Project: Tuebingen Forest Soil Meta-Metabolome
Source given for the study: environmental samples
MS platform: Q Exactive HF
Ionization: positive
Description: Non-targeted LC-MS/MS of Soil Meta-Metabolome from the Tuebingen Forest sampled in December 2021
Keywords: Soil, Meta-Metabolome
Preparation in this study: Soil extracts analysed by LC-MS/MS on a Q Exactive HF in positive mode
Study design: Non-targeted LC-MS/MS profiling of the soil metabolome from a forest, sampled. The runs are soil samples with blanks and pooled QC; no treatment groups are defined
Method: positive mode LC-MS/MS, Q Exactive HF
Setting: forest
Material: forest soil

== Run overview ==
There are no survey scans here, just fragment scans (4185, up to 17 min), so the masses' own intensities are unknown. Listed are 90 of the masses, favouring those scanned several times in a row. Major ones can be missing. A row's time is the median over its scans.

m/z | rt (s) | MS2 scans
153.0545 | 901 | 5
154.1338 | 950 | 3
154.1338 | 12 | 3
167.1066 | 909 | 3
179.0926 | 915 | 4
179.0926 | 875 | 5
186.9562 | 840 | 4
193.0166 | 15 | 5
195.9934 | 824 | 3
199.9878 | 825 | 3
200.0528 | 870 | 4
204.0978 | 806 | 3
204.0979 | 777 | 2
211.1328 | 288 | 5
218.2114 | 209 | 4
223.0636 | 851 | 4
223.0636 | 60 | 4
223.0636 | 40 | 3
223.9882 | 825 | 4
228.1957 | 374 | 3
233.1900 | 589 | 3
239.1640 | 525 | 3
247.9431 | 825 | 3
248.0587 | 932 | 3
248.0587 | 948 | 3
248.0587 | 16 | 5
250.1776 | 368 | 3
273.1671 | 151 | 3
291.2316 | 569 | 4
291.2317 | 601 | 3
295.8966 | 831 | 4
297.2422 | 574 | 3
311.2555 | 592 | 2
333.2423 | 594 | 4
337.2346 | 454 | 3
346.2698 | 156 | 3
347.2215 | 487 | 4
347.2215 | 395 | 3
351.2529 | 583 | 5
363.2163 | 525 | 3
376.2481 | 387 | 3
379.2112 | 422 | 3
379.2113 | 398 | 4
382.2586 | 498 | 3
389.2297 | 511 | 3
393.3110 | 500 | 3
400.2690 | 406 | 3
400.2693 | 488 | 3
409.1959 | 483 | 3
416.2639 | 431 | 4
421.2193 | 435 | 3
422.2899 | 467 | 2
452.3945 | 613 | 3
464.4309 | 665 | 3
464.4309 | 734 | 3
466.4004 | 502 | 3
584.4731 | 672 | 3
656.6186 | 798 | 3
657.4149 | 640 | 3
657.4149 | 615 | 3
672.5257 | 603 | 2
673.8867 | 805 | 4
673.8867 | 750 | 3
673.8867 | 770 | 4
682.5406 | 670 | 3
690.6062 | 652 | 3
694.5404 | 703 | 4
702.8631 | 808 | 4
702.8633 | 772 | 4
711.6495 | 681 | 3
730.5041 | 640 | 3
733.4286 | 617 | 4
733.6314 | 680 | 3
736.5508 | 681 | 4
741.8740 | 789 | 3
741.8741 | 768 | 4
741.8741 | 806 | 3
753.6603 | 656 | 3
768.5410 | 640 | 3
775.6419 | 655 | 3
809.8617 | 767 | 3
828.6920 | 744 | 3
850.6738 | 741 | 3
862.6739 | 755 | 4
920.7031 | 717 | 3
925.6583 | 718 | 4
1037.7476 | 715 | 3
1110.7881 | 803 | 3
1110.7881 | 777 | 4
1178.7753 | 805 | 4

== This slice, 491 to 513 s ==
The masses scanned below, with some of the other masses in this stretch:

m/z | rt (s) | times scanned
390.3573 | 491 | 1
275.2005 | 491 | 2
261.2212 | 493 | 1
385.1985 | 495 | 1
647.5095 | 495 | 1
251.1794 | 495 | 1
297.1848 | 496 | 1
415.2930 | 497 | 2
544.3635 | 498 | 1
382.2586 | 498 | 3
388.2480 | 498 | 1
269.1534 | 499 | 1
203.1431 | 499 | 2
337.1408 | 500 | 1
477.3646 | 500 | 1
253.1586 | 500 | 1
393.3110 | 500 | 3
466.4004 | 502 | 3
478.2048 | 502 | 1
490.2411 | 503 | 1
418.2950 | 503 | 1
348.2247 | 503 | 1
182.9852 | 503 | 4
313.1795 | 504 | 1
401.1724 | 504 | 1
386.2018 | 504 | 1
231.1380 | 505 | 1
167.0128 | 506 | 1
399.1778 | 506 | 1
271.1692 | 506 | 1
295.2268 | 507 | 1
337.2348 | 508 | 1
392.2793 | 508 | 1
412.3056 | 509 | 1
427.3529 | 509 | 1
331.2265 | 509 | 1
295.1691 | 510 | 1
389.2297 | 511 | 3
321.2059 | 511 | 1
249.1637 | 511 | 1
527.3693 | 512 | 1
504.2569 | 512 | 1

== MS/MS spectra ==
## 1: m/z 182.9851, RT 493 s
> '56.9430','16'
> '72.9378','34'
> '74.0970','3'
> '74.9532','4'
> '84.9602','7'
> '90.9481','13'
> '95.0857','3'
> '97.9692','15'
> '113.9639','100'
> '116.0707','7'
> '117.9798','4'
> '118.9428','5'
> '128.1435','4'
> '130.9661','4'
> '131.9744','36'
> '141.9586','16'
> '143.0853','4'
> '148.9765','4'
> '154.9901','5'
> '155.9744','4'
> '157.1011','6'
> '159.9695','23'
Likely inorganic or metal-containing ion. Confidence 0.80.

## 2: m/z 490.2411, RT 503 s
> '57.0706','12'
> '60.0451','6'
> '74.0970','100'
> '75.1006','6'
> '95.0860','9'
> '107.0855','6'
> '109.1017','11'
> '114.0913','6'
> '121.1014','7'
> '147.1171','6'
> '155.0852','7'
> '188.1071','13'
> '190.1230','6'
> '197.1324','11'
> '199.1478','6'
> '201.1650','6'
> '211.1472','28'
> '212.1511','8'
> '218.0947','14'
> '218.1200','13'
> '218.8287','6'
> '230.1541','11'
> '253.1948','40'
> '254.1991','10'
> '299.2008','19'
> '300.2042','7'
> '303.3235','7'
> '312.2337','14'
By mass alone: 147.1171 C11H15+, 114.0913 C6H12NO+, 109.1017 C8H13+, 107.0855 C8H11+, 95.0860 C7H11+, 74.0970 C4H12N+. No confident formula. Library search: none.

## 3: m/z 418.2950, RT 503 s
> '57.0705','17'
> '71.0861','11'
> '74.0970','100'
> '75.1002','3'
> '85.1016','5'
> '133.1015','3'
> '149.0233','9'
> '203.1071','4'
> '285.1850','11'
Ion formula C25H40NO4+; adduct and structure open. Confidence 0.98.
Assigned peaks: 285.1850 C19H25O2+; 149.0233 C8H5O3+; 85.1016 C6H13+; 74.0970 C4H12N+; 71.0861 C5H11+; 57.0705 C4H9+

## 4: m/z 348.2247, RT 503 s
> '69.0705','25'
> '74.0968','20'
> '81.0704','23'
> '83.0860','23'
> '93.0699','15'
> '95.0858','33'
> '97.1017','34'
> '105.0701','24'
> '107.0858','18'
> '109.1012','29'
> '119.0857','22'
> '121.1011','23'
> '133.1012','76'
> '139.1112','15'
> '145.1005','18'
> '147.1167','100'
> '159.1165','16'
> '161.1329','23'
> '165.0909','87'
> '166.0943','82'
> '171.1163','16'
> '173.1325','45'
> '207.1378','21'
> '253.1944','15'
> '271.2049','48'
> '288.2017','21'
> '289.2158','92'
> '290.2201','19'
Ion C21H31O4+, likely [M+H]+ of C21H30O4; structure open. What was isolated is the M+1 isotope of that ion. Confidence 0.82.

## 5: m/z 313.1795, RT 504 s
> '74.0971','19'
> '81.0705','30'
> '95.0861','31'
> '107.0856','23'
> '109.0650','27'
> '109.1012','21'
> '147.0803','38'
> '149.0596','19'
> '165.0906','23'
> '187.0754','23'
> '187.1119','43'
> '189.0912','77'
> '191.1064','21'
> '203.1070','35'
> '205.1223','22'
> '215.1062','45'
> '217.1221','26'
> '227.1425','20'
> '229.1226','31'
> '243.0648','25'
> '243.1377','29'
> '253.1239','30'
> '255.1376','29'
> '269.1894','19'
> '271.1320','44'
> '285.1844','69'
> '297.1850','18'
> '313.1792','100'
Ion formula C20H25O3+; adduct and structure open. Confidence 0.99.
Structure candidates for C20H24O3 [M+H]+, most likely first: 16% CC1=C(C=O)CCC2(C)C3=C(CCC12)C(=O)C(C(C)C)=CC3=O; 84% something else
Assigned peaks: 313.1792 C20H25O3+ (precursor); 285.1844 C19H25O2+ (loss of CO); 269.1894 C19H25O+ (loss of CO2); 255.1376 C17H19O2+ (loss of C3H6O); 243.1377 C16H19O2+ (loss of C4H6O); 229.1226 C15H17O2+ (loss of C5H8O); 227.1425 C16H19O+ (loss of C4H6O2); 217.1221 C14H17O2+ (loss of C6H8O); 215.1062 C14H15O2+ (loss of C6H10O); 205.1223 C13H17O2+; 203.1070 C13H15O2+; 191.1064 C12H15O2+; 189.0912 C12H13O2+; 187.1119 C13H15O+; 187.0754 C12H11O2+; 165.0906 C10H13O2+; 149.0596 C9H9O2+; 147.0803 C10H11O+; 109.1012 C8H13+; 109.0650 C7H9O+; 107.0856 C8H11+; 95.0861 C7H11+; 81.0705 C6H9+

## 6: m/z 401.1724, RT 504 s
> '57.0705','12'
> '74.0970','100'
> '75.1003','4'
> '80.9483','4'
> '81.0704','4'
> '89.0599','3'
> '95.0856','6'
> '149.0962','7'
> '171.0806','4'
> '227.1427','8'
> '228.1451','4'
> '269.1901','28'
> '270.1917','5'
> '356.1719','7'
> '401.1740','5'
Tentative composition C21H30KO5+. Another ion of the same compound would help confirm this. Much of the strong signal is not assigned to this ion.

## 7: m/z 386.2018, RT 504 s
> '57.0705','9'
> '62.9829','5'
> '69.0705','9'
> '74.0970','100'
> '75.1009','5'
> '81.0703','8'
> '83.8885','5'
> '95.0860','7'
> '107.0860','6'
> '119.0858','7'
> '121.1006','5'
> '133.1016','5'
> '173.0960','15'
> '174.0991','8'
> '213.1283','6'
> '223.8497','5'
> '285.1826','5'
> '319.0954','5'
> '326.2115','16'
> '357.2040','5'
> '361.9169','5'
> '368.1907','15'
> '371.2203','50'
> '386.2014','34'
Ion formula C21H30NaO5+; adduct and structure open. What was isolated is the M+1 isotope of that ion.

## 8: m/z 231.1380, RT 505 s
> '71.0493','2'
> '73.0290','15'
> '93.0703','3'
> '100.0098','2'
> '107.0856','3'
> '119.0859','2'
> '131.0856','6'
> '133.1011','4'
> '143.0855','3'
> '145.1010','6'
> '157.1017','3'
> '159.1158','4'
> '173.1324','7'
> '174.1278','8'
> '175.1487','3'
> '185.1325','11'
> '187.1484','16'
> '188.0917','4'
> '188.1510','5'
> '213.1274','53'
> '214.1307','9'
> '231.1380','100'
Ion formula C15H19O2+; adduct and structure open. Confidence 1.00. Class: Prenol lipids.
Assigned peaks: 231.1380 C15H19O2+ (precursor); 213.1274 C15H17O+ (loss of H2O); 187.1484 C14H19+ (loss of CO2); 185.1325 C14H17+ (loss of CH2O2); 175.1487 C13H19+ (loss of C2O2); 173.1324 C13H17+ (loss of C2H2O2); 157.1017 C12H13+ (loss of C3H6O2); 145.1010 C11H13+ (loss of C4H6O2); 143.0855 C11H11+ (loss of C4H8O2); 131.0856 C10H11+; 119.0859 C9H11+; 107.0856 C8H11+; 93.0703 C7H9+; 73.0290 C3H5O2+; 71.0493 C4H7O+

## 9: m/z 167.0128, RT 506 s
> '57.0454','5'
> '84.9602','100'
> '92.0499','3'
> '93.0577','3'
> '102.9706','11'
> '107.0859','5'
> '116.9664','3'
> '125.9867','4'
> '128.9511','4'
Likely inorganic or metal-containing ion. Confidence 0.80.

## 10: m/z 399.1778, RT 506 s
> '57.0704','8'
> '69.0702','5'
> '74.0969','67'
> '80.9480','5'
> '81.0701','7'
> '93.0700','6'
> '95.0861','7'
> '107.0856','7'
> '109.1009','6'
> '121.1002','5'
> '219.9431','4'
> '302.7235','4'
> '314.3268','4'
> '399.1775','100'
Tentative composition C21H28NaO6+. Another ion of the same compound would help confirm this.

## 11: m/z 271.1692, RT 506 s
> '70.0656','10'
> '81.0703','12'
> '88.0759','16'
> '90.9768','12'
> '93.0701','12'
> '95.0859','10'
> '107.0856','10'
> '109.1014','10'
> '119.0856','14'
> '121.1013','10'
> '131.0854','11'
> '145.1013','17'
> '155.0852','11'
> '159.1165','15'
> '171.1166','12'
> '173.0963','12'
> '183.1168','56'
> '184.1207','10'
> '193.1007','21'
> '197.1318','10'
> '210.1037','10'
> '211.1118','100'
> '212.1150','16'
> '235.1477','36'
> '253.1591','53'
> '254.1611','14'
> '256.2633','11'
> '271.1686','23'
Ion formula C18H23O2+; adduct and structure open. Confidence 0.98.
Assigned peaks: 271.1686 C18H23O2+ (precursor); 253.1591 C18H21O+ (loss of H2O); 235.1477 C18H19+ (loss of 2 H2O); 211.1118 C15H15O+ (loss of C3H8O); 197.1318 C15H17+ (loss of C3H6O2); 193.1007 C15H13+; 183.1168 C14H15+ (loss of C4H8O2); 173.0963 C12H13O+ (loss of C6H10O); 171.1166 C13H15+; 159.1165 C12H15+; 155.0852 C12H11+; 145.1013 C11H13+; 131.0854 C10H11+; 119.0856 C9H11+; 109.1014 C8H13+; 107.0856 C8H11+; 95.0859 C7H11+; 93.0701 C7H9+; 81.0703 C6H9+

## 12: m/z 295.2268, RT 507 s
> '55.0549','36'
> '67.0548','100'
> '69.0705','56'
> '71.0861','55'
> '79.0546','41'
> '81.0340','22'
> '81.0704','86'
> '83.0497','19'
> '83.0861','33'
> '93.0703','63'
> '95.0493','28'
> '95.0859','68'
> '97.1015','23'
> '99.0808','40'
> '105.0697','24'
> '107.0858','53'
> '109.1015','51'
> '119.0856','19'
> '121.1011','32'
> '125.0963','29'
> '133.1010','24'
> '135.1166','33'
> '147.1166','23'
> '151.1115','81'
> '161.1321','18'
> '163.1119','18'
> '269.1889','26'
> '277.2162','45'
Ion formula C18H31O3+; adduct and structure open. Confidence 1.00.
Assigned peaks: 277.2162 C18H29O2+ (loss of H2O); 163.1119 C11H15O+; 161.1321 C12H17+; 151.1115 C10H15O+; 147.1166 C11H15+; 135.1166 C10H15+; 125.0963 C8H13O+; 119.0856 C9H11+; 109.1015 C8H13+; 107.0858 C8H11+; 105.0697 C8H9+; 99.0808 C6H11O+; 97.1015 C7H13+; 95.0859 C7H11+; 95.0493 C6H7O+; 93.0703 C7H9+; 83.0861 C6H11+; 83.0497 C5H7O+; 81.0704 C6H9+; 81.0340 C5H5O+; 79.0546 C6H7+; 71.0861 C5H11+; 69.0705 C5H9+; 67.0548 C5H7+; 55.0549 C4H7+

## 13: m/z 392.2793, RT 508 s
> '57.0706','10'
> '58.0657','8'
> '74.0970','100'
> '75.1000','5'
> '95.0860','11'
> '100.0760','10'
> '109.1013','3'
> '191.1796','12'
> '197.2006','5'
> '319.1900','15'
Ion formula C23H38NO4+; adduct and structure open. Confidence 0.97.
Assigned peaks: 319.1900 C19H27O4+ (loss of C4H11N); 191.1796 C14H23+; 100.0760 C5H10NO+; 95.0860 C7H11+; 74.0970 C4H12N+; 58.0657 C3H8N+; 57.0706 C4H9+

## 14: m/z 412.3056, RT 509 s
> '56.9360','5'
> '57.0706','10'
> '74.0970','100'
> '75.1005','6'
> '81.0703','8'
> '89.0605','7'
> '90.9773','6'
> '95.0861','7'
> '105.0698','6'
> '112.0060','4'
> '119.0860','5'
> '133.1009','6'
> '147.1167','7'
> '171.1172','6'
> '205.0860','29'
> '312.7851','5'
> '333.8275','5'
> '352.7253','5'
Tentative composition C23H42NO5+. Confidence 0.84.
Assigned peaks: 205.0860 C12H13O3+; 171.1172 C13H15+; 147.1167 C11H15+; 119.0860 C9H11+; 105.0698 C8H9+; 95.0861 C7H11+; 81.0703 C6H9+; 74.0970 C4H12N+; 57.0706 C4H9+

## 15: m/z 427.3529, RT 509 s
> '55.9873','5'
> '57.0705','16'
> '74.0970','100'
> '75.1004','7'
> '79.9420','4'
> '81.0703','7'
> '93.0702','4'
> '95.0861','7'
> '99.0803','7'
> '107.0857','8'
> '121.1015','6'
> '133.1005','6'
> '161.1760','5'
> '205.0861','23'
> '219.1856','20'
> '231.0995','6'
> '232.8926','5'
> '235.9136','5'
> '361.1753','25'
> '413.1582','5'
Tentative composition C24H47N2O4+. Another ion of the same compound would help confirm this. Confidence 0.85.
Assigned peaks: 219.1856 C14H23N2+; 205.0861 C12H13O3+; 107.0857 C8H11+; 99.0803 C6H11O+; 95.0861 C7H11+; 93.0702 C7H9+; 81.0703 C6H9+; 74.0970 C4H12N+; 57.0705 C4H9+

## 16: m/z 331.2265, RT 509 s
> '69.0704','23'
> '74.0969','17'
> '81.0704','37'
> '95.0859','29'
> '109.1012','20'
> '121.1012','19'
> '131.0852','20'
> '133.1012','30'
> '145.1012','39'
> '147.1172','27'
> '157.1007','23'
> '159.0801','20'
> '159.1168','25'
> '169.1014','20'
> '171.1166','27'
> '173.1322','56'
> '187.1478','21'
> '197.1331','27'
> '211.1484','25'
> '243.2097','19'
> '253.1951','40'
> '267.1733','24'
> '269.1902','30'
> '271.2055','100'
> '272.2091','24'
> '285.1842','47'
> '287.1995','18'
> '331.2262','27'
Ion C21H31O3+, likely [M+H]+ of C21H30O3; structure open. Confidence 0.85.
Structure candidates for C21H30O3 [M+H]+, most likely first: 40% Dehydroepiandrosterone acetate, CC(=O)OC1CCC2(C)C(=CCC3C4CCC(=O)C4(C)CCC32)C1; 9% CC(=O)OC1CCCC2(C)C1=CCC1C3CCC(=O)C3(C)CCC12; 9% CC(=O)OC1CC2C3CCC(=O)C3(C)CCC2C2(C)CCCC=C12; 42% something else
Assigned peaks: 331.2262 C21H31O3+ (precursor); 285.1842 C19H25O2+ (loss of C2H6O); 271.2055 C19H27O+ (loss of C2H4O2); 269.1902 C19H25O+ (loss of C2H6O2); 253.1951 C19H25+ (loss of C2H6O3); 211.1484 C16H19+; 197.1331 C15H17+; 187.1478 C14H19+; 173.1322 C13H17+; 171.1166 C13H15+; 169.1014 C13H13+; 159.1168 C12H15+; 159.0801 C11H11O+; 157.1007 C12H13+; 147.1172 C11H15+; 145.1012 C11H13+; 131.0852 C10H11+; 109.1012 C8H13+; 95.0859 C7H11+; 81.0704 C6H9+; 69.0704 C5H9+

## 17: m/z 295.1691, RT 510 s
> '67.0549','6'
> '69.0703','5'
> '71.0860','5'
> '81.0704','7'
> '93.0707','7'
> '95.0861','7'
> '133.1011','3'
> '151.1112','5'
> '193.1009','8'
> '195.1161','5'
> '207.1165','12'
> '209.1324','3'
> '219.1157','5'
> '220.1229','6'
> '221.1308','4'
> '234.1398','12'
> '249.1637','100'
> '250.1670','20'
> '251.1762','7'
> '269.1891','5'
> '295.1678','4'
Ion formula C20H23O2+; adduct and structure open. Confidence 0.99.
Assigned peaks: 295.1678 C20H23O2+ (precursor); 249.1637 C19H21+ (loss of CH2O2); 234.1398 C18H18+•; 207.1165 C16H15+ (loss of C4H8O2); 195.1161 C15H15+; 193.1009 C15H13+; 151.1112 C10H15O+; 95.0861 C7H11+; 93.0707 C7H9+; 81.0704 C6H9+; 71.0860 C5H11+; 69.0703 C5H9+; 67.0549 C5H7+

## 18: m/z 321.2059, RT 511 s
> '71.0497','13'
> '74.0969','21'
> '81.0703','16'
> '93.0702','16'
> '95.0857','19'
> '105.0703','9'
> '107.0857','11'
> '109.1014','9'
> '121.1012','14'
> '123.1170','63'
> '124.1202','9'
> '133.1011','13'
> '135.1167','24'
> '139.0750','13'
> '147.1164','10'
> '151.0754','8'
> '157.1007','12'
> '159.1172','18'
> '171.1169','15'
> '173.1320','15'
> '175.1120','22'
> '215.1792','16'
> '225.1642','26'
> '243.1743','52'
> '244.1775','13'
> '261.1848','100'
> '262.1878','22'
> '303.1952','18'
Ion C19H29O4+, likely [M+H]+ of C19H28O4; structure open. Confidence 0.94.
Assigned peaks: 303.1952 C19H27O3+ (loss of H2O); 261.1848 C17H25O2+ (loss of C2H4O2); 243.1743 C17H23O+ (loss of C2H6O3); 225.1642 C17H21+; 215.1792 C16H23+; 175.1120 C12H15O+; 173.1320 C13H17+; 171.1169 C13H15+; 159.1172 C12H15+; 157.1007 C12H13+; 151.0754 C9H11O2+; 147.1164 C11H15+; 139.0750 C8H11O2+; 135.1167 C10H15+; 123.1170 C9H15+; 109.1014 C8H13+; 107.0857 C8H11+; 105.0703 C8H9+; 95.0857 C7H11+; 93.0702 C7H9+; 81.0703 C6H9+; 71.0497 C4H7O+

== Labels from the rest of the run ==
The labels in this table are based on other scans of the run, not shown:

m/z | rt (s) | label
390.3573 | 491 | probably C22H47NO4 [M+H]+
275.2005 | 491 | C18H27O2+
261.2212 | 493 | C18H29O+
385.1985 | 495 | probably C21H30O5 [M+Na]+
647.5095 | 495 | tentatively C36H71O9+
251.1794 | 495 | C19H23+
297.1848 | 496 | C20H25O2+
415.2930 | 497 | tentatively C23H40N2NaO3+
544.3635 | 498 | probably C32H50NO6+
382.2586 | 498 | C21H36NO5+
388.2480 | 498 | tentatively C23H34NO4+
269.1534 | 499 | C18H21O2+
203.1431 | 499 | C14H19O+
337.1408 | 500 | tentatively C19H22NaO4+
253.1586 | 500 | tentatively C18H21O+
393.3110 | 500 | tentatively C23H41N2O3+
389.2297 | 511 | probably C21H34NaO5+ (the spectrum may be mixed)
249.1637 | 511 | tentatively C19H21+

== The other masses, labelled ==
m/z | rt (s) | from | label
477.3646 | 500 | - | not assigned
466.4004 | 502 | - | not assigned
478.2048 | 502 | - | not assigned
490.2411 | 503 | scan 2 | not assigned
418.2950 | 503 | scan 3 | C25H40NO4+
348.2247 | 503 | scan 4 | perhaps an isotope peak of C21H31O4+
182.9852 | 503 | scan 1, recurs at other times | probably an inorganic or metal-containing ion (perhaps background, or a peak's tail)
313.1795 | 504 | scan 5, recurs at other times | C20H25O3+ (perhaps background, or a peak's tail)
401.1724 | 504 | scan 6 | tentatively C21H30KO5+ (the spectrum may be mixed)
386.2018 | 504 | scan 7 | perhaps an isotope peak of C21H30NaO5+
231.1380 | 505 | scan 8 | C15H19O2+
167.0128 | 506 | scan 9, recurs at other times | probably an inorganic or metal-containing ion (perhaps background, or a peak's tail)
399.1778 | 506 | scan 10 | tentatively C21H28NaO6+
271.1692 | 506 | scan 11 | C18H23O2+
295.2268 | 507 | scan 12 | C18H31O3+
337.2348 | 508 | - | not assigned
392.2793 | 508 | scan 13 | C23H38NO4+
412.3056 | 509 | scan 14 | tentatively C23H42NO5+
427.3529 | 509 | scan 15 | tentatively C24H47N2O4+
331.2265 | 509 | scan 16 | probably C21H30O3 [M+H]+
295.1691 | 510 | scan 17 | C20H23O2+
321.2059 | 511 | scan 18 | probably C19H28O4 [M+H]+
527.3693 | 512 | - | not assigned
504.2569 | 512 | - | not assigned